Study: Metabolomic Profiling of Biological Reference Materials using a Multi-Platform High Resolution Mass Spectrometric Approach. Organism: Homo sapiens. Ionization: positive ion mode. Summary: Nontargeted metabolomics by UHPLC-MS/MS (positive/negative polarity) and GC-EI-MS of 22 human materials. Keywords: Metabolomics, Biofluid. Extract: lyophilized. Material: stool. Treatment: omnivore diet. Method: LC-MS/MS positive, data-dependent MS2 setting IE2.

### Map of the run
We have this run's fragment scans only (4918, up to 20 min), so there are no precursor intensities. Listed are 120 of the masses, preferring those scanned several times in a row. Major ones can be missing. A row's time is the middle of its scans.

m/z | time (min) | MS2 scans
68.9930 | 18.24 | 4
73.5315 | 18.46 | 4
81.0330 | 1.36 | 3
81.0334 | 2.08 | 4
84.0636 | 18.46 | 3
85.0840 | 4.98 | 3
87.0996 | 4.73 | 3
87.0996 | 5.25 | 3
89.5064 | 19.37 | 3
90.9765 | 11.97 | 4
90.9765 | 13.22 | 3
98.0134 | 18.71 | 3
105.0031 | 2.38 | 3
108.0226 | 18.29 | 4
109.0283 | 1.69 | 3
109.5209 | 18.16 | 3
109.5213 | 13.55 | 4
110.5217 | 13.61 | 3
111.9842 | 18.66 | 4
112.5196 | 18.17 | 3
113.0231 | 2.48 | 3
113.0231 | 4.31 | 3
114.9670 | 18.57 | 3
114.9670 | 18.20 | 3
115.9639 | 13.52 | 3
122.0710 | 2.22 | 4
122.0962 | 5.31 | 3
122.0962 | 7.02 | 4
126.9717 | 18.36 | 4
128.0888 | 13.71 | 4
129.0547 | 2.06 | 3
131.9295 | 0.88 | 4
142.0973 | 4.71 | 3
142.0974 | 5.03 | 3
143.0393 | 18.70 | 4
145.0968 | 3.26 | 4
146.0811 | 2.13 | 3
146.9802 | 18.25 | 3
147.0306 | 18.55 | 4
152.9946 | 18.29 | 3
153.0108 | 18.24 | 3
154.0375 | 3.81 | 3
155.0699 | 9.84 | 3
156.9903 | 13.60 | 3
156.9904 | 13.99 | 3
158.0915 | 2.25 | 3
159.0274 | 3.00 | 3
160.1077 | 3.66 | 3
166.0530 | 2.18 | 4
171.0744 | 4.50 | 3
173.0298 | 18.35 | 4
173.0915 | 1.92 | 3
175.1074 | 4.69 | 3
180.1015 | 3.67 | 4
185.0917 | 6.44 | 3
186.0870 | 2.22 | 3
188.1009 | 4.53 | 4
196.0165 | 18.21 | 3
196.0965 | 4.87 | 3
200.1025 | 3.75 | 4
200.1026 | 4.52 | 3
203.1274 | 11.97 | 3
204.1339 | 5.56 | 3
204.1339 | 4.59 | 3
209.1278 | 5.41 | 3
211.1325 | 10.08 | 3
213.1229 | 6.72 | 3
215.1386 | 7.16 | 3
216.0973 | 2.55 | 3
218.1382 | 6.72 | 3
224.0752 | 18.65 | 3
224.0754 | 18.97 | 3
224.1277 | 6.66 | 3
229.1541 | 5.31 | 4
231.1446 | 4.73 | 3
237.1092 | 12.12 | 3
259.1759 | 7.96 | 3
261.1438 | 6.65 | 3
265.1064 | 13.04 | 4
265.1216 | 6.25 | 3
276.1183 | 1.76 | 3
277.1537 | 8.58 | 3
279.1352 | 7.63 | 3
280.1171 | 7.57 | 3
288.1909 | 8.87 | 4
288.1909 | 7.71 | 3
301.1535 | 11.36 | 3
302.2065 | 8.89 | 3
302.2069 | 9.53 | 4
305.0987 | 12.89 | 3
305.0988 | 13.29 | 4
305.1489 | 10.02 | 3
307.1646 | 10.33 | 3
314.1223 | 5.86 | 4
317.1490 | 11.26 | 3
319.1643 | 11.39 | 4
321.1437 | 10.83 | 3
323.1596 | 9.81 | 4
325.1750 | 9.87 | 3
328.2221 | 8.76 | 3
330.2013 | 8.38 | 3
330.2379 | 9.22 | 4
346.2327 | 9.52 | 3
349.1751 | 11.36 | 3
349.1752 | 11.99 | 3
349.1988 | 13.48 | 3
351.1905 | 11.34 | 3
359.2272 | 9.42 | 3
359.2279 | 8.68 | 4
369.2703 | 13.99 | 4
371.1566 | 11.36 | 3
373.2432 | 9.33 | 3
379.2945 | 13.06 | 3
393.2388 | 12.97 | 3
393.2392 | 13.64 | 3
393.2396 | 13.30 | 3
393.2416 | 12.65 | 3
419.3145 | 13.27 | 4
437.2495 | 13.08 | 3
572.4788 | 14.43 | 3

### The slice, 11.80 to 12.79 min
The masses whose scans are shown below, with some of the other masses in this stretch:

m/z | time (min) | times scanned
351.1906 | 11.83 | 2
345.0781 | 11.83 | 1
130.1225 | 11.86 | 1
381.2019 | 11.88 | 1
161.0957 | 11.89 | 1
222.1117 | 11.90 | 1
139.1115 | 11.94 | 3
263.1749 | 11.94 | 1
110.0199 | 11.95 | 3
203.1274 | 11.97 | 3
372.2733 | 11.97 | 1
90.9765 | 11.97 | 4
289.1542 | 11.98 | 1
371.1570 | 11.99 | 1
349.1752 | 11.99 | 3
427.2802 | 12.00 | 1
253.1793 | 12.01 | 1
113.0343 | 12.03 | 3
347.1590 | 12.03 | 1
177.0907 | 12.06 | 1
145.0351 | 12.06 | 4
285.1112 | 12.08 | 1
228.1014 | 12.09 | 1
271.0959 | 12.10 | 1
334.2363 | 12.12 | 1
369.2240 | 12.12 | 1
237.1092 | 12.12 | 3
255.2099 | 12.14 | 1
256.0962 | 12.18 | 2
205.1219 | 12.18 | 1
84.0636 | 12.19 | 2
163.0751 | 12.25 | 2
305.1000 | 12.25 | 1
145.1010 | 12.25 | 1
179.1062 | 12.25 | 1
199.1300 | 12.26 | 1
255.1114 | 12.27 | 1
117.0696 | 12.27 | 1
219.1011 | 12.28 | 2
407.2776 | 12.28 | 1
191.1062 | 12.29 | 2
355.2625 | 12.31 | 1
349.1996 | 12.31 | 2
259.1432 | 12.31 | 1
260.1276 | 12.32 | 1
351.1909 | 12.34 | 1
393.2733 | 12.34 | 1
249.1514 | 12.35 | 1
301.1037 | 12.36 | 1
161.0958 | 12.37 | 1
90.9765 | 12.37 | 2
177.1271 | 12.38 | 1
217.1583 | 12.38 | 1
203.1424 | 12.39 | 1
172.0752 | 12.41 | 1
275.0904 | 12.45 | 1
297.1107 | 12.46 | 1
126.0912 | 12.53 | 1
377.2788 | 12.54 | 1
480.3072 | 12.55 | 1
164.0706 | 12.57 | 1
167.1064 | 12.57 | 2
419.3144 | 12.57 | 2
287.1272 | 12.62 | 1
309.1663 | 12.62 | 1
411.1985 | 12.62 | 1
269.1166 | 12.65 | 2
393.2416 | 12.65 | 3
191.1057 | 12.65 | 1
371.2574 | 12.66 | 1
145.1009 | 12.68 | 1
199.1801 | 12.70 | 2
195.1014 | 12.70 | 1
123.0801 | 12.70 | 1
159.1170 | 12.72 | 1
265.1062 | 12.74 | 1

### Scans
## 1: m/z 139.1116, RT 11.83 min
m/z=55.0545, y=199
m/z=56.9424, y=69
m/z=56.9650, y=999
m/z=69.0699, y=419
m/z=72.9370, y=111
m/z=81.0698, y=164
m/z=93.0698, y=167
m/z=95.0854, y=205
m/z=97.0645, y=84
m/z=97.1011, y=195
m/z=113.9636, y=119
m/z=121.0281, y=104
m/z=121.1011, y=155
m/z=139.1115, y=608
Composition C9H15O+; not identified further.
Peak formulas, by exact mass:
- m/z 55.0545 C4H7+ loss of C5H8O
- m/z 69.0699 C5H9+ loss of C4H6O
- m/z 81.0698 C6H9+ loss of C3H6O
- m/z 93.0698 C7H9+ loss of C2H6O
- m/z 95.0854 C7H11+ loss of C2H4O
- m/z 97.0645 C6H9O+ loss of C3H6
- m/z 97.1011 C7H13+ loss of C2H2O
- m/z 121.1011 C9H13+ loss of H2O
- m/z 139.1115 precursor
Candidates, with the chance of each:
- 0.10 Trans,cis-2,6-Nonadienal, CCC=CCCC=CC=O as [M+H]+
- 0.05 4-Hydroxynonenal, CCCCCC(O)C=CC=O as [M+H-H2O]+
- 0.03 2-prop-2-enylcyclohexan-1-one, C=CCC1CCCCC1=O as [M+H]+
- 0.82 none of these

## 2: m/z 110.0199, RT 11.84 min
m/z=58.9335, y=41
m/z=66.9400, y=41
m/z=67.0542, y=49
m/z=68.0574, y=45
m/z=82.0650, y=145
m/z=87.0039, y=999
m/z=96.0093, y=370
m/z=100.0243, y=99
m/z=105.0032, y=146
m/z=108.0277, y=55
Reads as inorganic or metal-containing ion. This scan alone may not settle the call.

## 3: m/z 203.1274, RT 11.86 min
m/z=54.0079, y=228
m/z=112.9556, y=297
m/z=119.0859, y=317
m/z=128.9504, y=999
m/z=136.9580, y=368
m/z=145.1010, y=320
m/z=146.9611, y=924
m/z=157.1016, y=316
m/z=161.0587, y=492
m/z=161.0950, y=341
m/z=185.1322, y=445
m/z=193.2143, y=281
Ion formula probably C10H19O4+. This scan alone may not settle the call.

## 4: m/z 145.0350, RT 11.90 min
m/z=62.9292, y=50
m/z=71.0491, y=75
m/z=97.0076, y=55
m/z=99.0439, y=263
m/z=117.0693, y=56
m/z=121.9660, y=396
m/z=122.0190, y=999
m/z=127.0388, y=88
By mass alone: 99.0439 C5H7O2+, 71.0491 C4H7O+.

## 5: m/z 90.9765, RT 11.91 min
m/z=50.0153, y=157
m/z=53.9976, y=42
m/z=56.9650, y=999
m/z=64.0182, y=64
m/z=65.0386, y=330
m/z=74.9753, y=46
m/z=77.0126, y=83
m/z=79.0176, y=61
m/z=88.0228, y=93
No confident match or formula.

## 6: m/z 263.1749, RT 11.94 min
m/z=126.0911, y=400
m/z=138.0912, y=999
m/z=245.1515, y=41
Composition C15H23N2O2+; not identified further.
Peak formulas, by exact mass:
- m/z 126.0911 C7H12NO+
- m/z 138.0912 C8H12NO+

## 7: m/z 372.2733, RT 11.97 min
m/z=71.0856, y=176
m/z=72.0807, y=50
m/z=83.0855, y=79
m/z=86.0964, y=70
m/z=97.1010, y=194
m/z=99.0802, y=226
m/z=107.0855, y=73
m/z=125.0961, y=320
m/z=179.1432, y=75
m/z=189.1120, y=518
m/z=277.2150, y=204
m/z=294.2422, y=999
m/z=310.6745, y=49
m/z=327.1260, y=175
Ion formula probably C20H38NO5+.
Peak formulas, by exact mass:
- m/z 71.0856 C5H11+
- m/z 72.0807 C4H10N+
- m/z 83.0855 C6H11+
- m/z 86.0964 C5H12N+
- m/z 97.1010 C7H13+
- m/z 99.0802 C6H11O+
- m/z 107.0855 C8H11+
- m/z 125.0961 C8H13O+
- m/z 179.1432 C12H19O+
- m/z 189.1120 C9H17O4+
- m/z 277.2150 C18H29O2+
- m/z 294.2422 C18H32NO2+ loss of C2H6O3

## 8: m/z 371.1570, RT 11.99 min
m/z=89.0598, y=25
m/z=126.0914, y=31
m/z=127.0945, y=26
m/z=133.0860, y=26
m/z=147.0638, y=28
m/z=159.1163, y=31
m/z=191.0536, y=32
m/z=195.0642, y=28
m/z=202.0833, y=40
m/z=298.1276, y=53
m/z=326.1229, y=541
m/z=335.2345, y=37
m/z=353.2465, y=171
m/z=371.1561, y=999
C18H24N2NaO5+; most likely C18H24N2O5 as [M+Na]+. No structure assigned. Another ion of the same compound would help confirm this.
Peak formulas, by exact mass:
- m/z 126.0914 C7H12NO+
- m/z 159.1163 C12H15+
- m/z 195.0642 C10H11O4+
- m/z 202.0833 C10H13NNaO2+
- m/z 326.1229 C16H19N2NaO4+•
- m/z 371.1561 precursor

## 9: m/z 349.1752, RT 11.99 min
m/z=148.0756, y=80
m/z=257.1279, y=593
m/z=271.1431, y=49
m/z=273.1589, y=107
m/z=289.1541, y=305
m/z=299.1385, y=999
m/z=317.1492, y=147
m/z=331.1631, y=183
Comes out with scan 8, and the two masses fit one molecule, C18H24N2O5, as [M+Na]+ there and [M+H]+ here. The ion is then C18H25N2O5+.
Peak formulas, by exact mass:
- m/z 148.0756 C9H10NO+
- m/z 257.1279 C15H17N2O2+ loss of C3H8O3
- m/z 271.1431 C16H19N2O2+ loss of C2H6O3
- m/z 273.1589 C16H21N2O2+ loss of C2H4O3
- m/z 289.1541 C16H21N2O3+ loss of C2H4O2
- m/z 299.1385 C17H19N2O3+
- m/z 317.1492 C17H21N2O4+ loss of CH4O

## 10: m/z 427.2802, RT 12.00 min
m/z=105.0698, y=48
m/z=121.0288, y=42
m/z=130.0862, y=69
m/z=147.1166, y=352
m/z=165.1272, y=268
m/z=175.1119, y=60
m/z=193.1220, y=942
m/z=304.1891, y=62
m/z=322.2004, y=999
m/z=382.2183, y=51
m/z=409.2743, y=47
C22H39N2O6+; most likely C22H35NO6 as [M+NH4]+. No structure assigned.
Peak formulas, by exact mass:
- m/z 105.0698 C8H9+
- m/z 121.0288 C7H5O2+
- m/z 130.0862 C6H12NO2+
- m/z 147.1166 C11H15+
- m/z 165.1272 C11H17O+
- m/z 175.1119 C12H15O+
- m/z 193.1220 C12H17O2+
- m/z 322.2004 C18H28NO4+

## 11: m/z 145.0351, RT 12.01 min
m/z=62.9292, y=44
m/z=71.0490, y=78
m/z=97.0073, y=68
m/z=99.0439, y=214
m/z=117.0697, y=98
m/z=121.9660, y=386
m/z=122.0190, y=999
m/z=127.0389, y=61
By mass alone: 99.0439 C5H7O2+, 71.0490 C4H7O+.

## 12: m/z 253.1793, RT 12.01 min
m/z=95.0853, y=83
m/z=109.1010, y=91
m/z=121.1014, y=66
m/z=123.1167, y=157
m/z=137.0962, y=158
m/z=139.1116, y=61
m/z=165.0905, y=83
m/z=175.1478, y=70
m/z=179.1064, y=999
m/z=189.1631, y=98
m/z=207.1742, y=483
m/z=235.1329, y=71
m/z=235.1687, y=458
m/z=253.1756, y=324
C15H25O3+; most likely C15H24O3 as [M+H]+. No structure assigned.
Peak formulas, by exact mass:
- m/z 95.0853 C7H11+
- m/z 109.1010 C8H13+
- m/z 121.1014 C9H13+
- m/z 123.1167 C9H15+
- m/z 137.0962 C9H13O+
- m/z 139.1116 C9H15O+
- m/z 165.0905 C10H13O2+ loss of C5H12O
- m/z 175.1478 C13H19+ loss of C2H6O3
- m/z 179.1064 C11H15O2+ loss of C4H10O
- m/z 189.1631 C14H21+ loss of CH2O2 + H2O
- m/z 207.1742 C14H23O+ loss of CH2O2
- m/z 235.1687 C15H23O2+ loss of H2O

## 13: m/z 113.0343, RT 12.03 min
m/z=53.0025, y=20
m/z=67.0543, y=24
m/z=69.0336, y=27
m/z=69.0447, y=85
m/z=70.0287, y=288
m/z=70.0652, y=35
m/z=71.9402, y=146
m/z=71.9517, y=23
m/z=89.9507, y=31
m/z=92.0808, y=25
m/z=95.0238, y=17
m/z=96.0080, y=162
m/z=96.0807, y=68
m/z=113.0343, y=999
[M+H]+ of C4H4N2O2; best candidate, uncertain: Uracil, O=c1cc[nH]c(=O)[nH]1.
Peak formulas, by exact mass:
- m/z 53.0025 C3HO+ loss of CH4N2O
- m/z 69.0447 C3H5N2+ loss of CO2
- m/z 70.0287 C3H4NO+ loss of HNCO
- m/z 95.0238 C4H3N2O+ loss of H2O
- m/z 96.0080 C4H2NO2+ loss of NH3
- m/z 113.0343 precursor
Candidates for C4H4N2O2 [M+H]+, with the chance of each:
- 0.63 Uracil, O=c1cc[nH]c(=O)[nH]1
- 0.37 none of these

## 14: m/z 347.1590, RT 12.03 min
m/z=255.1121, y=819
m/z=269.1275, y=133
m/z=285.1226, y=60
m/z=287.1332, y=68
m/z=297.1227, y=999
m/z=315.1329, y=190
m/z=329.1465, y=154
C18H23N2O5+; most likely C18H22N2O5 as [M+H]+. No structure assigned.
Peak formulas, by exact mass:
- m/z 255.1121 C15H15N2O2+ loss of C3H8O3
- m/z 269.1275 C16H17N2O2+ loss of C2H6O3
- m/z 285.1226 C16H17N2O3+ loss of C2H6O2
- m/z 297.1227 C17H17N2O3+
- m/z 315.1329 C17H19N2O4+ loss of CH4O

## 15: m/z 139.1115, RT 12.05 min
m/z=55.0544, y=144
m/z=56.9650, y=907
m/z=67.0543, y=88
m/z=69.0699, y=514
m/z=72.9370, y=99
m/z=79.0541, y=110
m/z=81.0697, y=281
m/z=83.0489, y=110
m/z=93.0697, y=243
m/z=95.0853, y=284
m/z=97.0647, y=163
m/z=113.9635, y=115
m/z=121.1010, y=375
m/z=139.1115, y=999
Composition C9H15O+; not identified further.
Peak formulas, by exact mass:
- m/z 55.0544 C4H7+ loss of C5H8O
- m/z 67.0543 C5H7+ loss of C4H8O
- m/z 69.0699 C5H9+ loss of C4H6O
- m/z 79.0541 C6H7+ loss of C3H8O
- m/z 81.0697 C6H9+ loss of C3H6O
- m/z 83.0489 C5H7O+ loss of C4H8
- m/z 93.0697 C7H9+ loss of C2H6O
- m/z 95.0853 C7H11+ loss of C2H4O
- m/z 97.0647 C6H9O+ loss of C3H6
- m/z 121.1010 C9H13+ loss of H2O
- m/z 139.1115 precursor
Candidates, with the chance of each:
- 0.10 Trans,cis-2,6-Nonadienal, CCC=CCCC=CC=O as [M+H]+
- 0.05 4-Hydroxynonenal, CCCCCC(O)C=CC=O as [M+H-H2O]+
- 0.03 2-prop-2-enylcyclohexan-1-one, C=CCC1CCCCC1=O as [M+H]+
- 0.82 none of these

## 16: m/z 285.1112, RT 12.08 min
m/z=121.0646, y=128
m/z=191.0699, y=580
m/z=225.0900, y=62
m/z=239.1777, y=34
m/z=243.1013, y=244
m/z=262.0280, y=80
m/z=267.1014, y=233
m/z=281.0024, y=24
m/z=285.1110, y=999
Ion formula probably C17H17O4+.
Peak formulas, by exact mass:
- m/z 121.0646 C8H9O+
- m/z 191.0699 C11H11O3+ loss of C6H6O
- m/z 225.0900 C15H13O2+ loss of C2H4O2
- m/z 243.1013 C15H15O3+ loss of C2H2O
- m/z 267.1014 C17H15O3+ loss of H2O
- m/z 285.1110 precursor

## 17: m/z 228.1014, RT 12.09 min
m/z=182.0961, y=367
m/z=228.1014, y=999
Composition C14H14NO2+; not identified further.
Peak formulas, by exact mass:
- m/z 182.0961 C13H12N+ loss of CH2O2
- m/z 228.1014 precursor

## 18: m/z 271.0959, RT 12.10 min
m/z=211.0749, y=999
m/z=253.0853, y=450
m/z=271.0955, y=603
Composition C16H15O4+; not identified further.
Peak formulas, by exact mass:
- m/z 211.0749 C14H11O2+ loss of C2H4O2
- m/z 253.0853 C16H13O3+ loss of H2O
- m/z 271.0955 precursor

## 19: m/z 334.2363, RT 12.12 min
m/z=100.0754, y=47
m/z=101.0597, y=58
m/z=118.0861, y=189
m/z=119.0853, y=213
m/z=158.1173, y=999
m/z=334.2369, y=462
Composition C20H32NO3+; not identified further.
Peak formulas, by exact mass:
- m/z 100.0754 C5H10NO+
- m/z 101.0597 C5H9O2+
- m/z 118.0861 C5H12NO2+
- m/z 119.0853 C9H11+
- m/z 158.1173 C8H16NO2+
- m/z 334.2369 precursor

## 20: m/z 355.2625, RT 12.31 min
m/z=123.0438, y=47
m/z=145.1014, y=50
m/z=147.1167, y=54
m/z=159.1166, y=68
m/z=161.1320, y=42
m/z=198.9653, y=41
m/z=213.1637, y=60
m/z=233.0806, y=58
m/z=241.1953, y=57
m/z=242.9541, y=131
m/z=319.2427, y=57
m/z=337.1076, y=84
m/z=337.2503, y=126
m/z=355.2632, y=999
C24H35O2+; most likely C24H38O4 as [M+H-2H2O]+. No structure assigned.
Peak formulas, by exact mass:
- m/z 123.0438 C7H7O2+
- m/z 145.1014 C11H13+
- m/z 147.1167 C11H15+
- m/z 159.1166 C12H15+
- m/z 161.1320 C12H17+
- m/z 213.1637 C16H21+
- m/z 241.1953 C18H25+
- m/z 355.2632 precursor

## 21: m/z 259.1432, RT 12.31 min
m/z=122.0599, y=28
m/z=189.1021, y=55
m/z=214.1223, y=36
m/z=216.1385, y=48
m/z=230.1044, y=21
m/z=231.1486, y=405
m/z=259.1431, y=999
Ion formula probably C15H19N2O2+.
Peak formulas, by exact mass:
- m/z 122.0599 C7H8NO+
- m/z 189.1021 C11H13N2O+ loss of C4H6O
- m/z 214.1223 C14H16NO+ loss of CH3NO
- m/z 216.1385 C14H18NO+ loss of HNCO
- m/z 231.1486 C14H19N2O+ loss of CO
- m/z 259.1431 precursor

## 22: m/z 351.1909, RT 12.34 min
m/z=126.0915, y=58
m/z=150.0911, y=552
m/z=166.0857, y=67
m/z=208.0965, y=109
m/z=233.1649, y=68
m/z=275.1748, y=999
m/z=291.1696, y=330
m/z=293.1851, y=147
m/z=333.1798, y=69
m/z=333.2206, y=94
Ion formula probably C18H27N2O5+.
Peak formulas, by exact mass:
- m/z 126.0915 C7H12NO+
- m/z 150.0911 C9H12NO+
- m/z 166.0857 C9H12NO2+
- m/z 208.0965 C11H14NO3+
- m/z 233.1649 C14H21N2O+
- m/z 275.1748 C16H23N2O2+ loss of C2H4O3
- m/z 291.1696 C16H23N2O3+ loss of C2H4O2
- m/z 293.1851 C16H25N2O3+ loss of C2H2O2
- m/z 333.1798 C18H25N2O4+ loss of H2O

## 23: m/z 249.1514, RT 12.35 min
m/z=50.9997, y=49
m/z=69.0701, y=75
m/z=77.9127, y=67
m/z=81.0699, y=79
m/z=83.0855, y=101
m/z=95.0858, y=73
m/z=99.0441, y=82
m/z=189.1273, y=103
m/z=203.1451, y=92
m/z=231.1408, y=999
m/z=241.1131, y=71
Precursor loses H2O to 231.1408. Formula candidates: C12H25O3S+ 0.89. Top candidate: [M+H]+ of C12H24O3S. Assuming C12H25O3S+: assigned ions: 231.1408 C12H23O2S+, 99.0441 C5H7O2+, 95.0858 C7H11+, 83.0855 C6H11+, 81.0699 C6H9+, 69.0701 C5H9+.

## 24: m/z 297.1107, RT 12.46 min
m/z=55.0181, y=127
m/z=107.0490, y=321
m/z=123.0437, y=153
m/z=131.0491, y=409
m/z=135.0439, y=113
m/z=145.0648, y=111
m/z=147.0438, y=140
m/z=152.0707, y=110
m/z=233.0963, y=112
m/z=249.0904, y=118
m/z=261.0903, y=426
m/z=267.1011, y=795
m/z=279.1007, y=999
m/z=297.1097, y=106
Composition C18H17O4+; not identified further.
Peak formulas, by exact mass:
- m/z 55.0181 C3H3O+
- m/z 107.0490 C7H7O+
- m/z 123.0437 C7H7O2+
- m/z 131.0491 C9H7O+
- m/z 135.0439 C8H7O2+
- m/z 145.0648 C10H9O+
- m/z 147.0438 C9H7O2+
- m/z 233.0963 C17H13O+ loss of CH2O2 + H2O
- m/z 249.0904 C17H13O2+ loss of CH4O2
- m/z 261.0903 C18H13O2+ loss of 2 H2O
- m/z 267.1011 C17H15O3+ loss of CH2O
- m/z 279.1007 C18H15O3+ loss of H2O
- m/z 297.1097 precursor

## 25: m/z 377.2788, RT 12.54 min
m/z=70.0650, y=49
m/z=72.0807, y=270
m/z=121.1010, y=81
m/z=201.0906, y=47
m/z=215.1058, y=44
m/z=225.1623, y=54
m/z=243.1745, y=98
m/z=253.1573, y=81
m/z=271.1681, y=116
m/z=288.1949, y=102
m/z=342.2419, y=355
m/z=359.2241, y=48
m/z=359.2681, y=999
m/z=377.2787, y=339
Ion formula probably C22H37N2O3+.
Peak formulas, by exact mass:
- m/z 70.0650 C4H8N+
- m/z 72.0807 C4H10N+
- m/z 121.1010 C9H13+
- m/z 201.0906 C13H13O2+
- m/z 243.1745 C17H23O+
- m/z 288.1949 C18H26NO2+ loss of C4H11NO
- m/z 342.2419 C22H32NO2+ loss of H2O + NH3
- m/z 359.2681 C22H35N2O2+ loss of H2O
- m/z 377.2787 precursor

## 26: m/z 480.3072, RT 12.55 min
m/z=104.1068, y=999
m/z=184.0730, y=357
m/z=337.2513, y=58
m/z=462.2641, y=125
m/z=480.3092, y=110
Fragments are those of a lysophosphatidylcholine. Mass fits LPC 15:1, C23H46NO7P, as [M+H]+. The chain is known only by its carbons and double bonds.
Peak formulas, by exact mass:
- m/z 104.1068 C5H14NO+
- m/z 184.0730 C5H15NO4P+
- m/z 480.3092 precursor

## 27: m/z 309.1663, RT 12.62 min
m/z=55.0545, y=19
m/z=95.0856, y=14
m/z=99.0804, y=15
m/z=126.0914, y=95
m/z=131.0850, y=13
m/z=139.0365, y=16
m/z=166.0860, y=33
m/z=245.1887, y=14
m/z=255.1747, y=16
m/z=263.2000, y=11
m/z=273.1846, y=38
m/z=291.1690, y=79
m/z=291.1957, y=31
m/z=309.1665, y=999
By mass alone: 131.0850 C10H11+, 126.0914 C7H12NO+, 99.0804 C6H11O+, 95.0856 C7H11+, 55.0545 C4H7+.

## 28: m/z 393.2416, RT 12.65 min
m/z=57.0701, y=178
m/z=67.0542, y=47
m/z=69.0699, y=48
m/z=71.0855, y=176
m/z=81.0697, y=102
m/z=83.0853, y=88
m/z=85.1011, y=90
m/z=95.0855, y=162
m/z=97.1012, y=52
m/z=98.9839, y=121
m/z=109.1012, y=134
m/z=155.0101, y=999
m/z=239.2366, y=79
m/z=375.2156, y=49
By mass alone: 109.1012 C8H13+, 97.1012 C7H13+, 95.0855 C7H11+, 85.1011 C6H13+, 83.0853 C6H11+, 81.0697 C6H9+, 71.0855 C5H11+, 57.0701 C4H9+.

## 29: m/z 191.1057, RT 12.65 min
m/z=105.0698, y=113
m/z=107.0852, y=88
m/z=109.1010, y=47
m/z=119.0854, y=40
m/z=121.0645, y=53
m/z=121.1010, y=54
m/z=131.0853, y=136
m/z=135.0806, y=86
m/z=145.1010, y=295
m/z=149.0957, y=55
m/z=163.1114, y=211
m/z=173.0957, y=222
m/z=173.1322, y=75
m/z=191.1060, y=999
Composition C12H15O2+; not identified further.
Peak formulas, by exact mass:
- m/z 105.0698 C8H9+ loss of C4H6O2
- m/z 107.0852 C8H11+ loss of C4H4O2
- m/z 109.1010 C8H13+ loss of C4H2O2
- m/z 119.0854 C9H11+ loss of C3H4O2
- m/z 121.0645 C8H9O+ loss of C4H6O
- m/z 121.1010 C9H13+ loss of C3H2O2
- m/z 131.0853 C10H11+ loss of C2H4O2
- m/z 135.0806 C9H11O+ loss of C3H4O
- m/z 145.1010 C11H13+ loss of CH2O2
- m/z 149.0957 C10H13O+ loss of C2H2O
- m/z 163.1114 C11H15O+ loss of CO
- m/z 173.0957 C12H13O+ loss of H2O
- m/z 191.1060 precursor
Candidates, with the chance of each:
- 0.09 CCC=Cc1oc(O)c2c1CCC=C2 as [M+H]+
- 0.05 O=C1CC2CCC(=O)C2CC=CCCO1 as [M+H-H2O]+
- 0.04 O=C(O)CCCCCCC1=CC=CC1=O as [M+H-H2O]+ (in silico)
- 0.82 none of these

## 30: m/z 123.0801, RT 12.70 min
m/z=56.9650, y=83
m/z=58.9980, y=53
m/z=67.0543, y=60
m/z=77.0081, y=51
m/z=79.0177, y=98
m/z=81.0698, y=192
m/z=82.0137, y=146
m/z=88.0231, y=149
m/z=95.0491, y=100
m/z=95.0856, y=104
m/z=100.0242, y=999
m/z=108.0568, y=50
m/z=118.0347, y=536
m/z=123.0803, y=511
C8H11O+; most likely C8H10O as [M+H]+. No structure assigned. Some main peaks are unassigned, so the spectrum may be mixed.

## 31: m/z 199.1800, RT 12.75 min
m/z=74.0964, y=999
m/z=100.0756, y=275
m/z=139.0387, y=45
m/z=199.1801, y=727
C11H23N2O+; most likely C11H22N2O as [M+H]+. No structure assigned. Class: Organic carbonic acids and derivatives.
Peak formulas, by exact mass:
- m/z 74.0964 C4H12N+
- m/z 100.0756 C5H10NO+ loss of C6H13N
- m/z 199.1801 precursor
Candidates for C11H22N2O [M+H]+, with the chance of each:
- 0.20 3-cyclohexyl-1,1-diethylurea, CCN(CC)C(=O)NC1CCCCC1
- 0.80 none of these

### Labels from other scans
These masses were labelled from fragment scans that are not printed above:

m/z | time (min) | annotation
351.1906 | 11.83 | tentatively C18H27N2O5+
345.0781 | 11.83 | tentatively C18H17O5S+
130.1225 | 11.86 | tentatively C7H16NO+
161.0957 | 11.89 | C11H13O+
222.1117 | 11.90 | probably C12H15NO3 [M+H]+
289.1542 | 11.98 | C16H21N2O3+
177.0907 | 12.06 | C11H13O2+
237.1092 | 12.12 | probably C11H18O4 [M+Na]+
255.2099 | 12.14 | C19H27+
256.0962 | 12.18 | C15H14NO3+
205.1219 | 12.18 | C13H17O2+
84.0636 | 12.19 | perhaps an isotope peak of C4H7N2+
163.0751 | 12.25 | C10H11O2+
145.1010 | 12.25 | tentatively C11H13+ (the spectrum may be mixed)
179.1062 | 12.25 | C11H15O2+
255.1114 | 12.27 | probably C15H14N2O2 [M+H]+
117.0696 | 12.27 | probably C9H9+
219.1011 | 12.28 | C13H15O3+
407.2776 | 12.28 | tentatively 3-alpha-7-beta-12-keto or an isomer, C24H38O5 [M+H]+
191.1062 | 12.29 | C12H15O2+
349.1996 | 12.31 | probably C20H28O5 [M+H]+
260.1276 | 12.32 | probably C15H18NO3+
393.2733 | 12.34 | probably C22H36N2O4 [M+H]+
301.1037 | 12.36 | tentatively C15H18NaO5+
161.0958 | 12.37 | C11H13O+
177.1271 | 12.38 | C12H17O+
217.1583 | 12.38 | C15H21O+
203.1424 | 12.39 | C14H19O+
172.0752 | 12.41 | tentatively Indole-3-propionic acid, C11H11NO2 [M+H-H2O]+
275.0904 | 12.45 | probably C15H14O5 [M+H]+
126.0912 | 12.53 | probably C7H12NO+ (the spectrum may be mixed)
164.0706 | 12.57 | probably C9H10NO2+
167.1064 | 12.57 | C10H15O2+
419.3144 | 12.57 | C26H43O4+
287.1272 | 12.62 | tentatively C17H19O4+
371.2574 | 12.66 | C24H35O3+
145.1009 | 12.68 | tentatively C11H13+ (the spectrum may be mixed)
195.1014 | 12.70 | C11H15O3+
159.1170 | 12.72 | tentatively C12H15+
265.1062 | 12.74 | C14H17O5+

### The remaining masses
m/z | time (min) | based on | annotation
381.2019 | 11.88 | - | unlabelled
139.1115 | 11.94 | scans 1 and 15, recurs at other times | C9H15O+ (perhaps background, or a peak's tail)
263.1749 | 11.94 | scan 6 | C15H23N2O2+
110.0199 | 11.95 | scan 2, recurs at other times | probably an inorganic or metal-containing ion (perhaps background, or a peak's tail)
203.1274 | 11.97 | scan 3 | tentatively C10H19O4+
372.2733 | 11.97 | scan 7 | tentatively C20H38NO5+
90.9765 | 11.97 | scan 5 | unlabelled
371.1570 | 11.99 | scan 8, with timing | probably [M+Na]+ of the molecule that gives 349.1752 (C18H24N2O5)
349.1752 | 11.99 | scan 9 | probably C18H24N2O5 [M+H]+
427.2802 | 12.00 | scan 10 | probably C22H35NO6 [M+NH4]+
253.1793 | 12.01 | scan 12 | probably C15H24O3 [M+H]+
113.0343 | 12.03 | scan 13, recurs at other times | tentatively Uracil, C4H4N2O2 [M+H]+ (perhaps background, or a peak's tail)
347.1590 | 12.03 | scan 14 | probably C18H22N2O5 [M+H]+
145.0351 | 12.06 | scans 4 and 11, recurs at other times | unlabelled (perhaps background, or a peak's tail)
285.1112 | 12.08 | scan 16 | tentatively C17H17O4+
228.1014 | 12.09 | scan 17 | C14H14NO2+
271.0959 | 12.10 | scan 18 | C16H15O4+
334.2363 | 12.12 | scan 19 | C20H32NO3+
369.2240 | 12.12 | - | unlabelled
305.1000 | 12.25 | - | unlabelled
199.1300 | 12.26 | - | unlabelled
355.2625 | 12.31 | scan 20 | probably C24H38O4 [M+H-2H2O]+
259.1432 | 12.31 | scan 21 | tentatively C15H19N2O2+
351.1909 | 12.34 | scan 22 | tentatively C18H27N2O5+
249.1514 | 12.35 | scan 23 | unlabelled
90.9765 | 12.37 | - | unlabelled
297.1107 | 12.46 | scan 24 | C18H17O4+
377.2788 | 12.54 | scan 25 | tentatively C22H37N2O3+
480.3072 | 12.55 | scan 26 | LPC 15:1, C23H46NO7P [M+H]+
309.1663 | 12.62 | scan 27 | unlabelled
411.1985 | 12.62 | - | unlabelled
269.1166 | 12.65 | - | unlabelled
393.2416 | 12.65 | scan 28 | unlabelled
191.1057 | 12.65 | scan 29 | C12H15O2+
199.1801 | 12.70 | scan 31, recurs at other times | probably C11H22N2O [M+H]+ (perhaps background, or a peak's tail)
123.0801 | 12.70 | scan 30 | probably C8H10O [M+H]+ (the spectrum may be mixed)

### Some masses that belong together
- At 11.99 min, 2 masses probably come from one molecule, C18H24N2O5: 349.1752 [M+H]+ and 371.1570 [M+Na]+.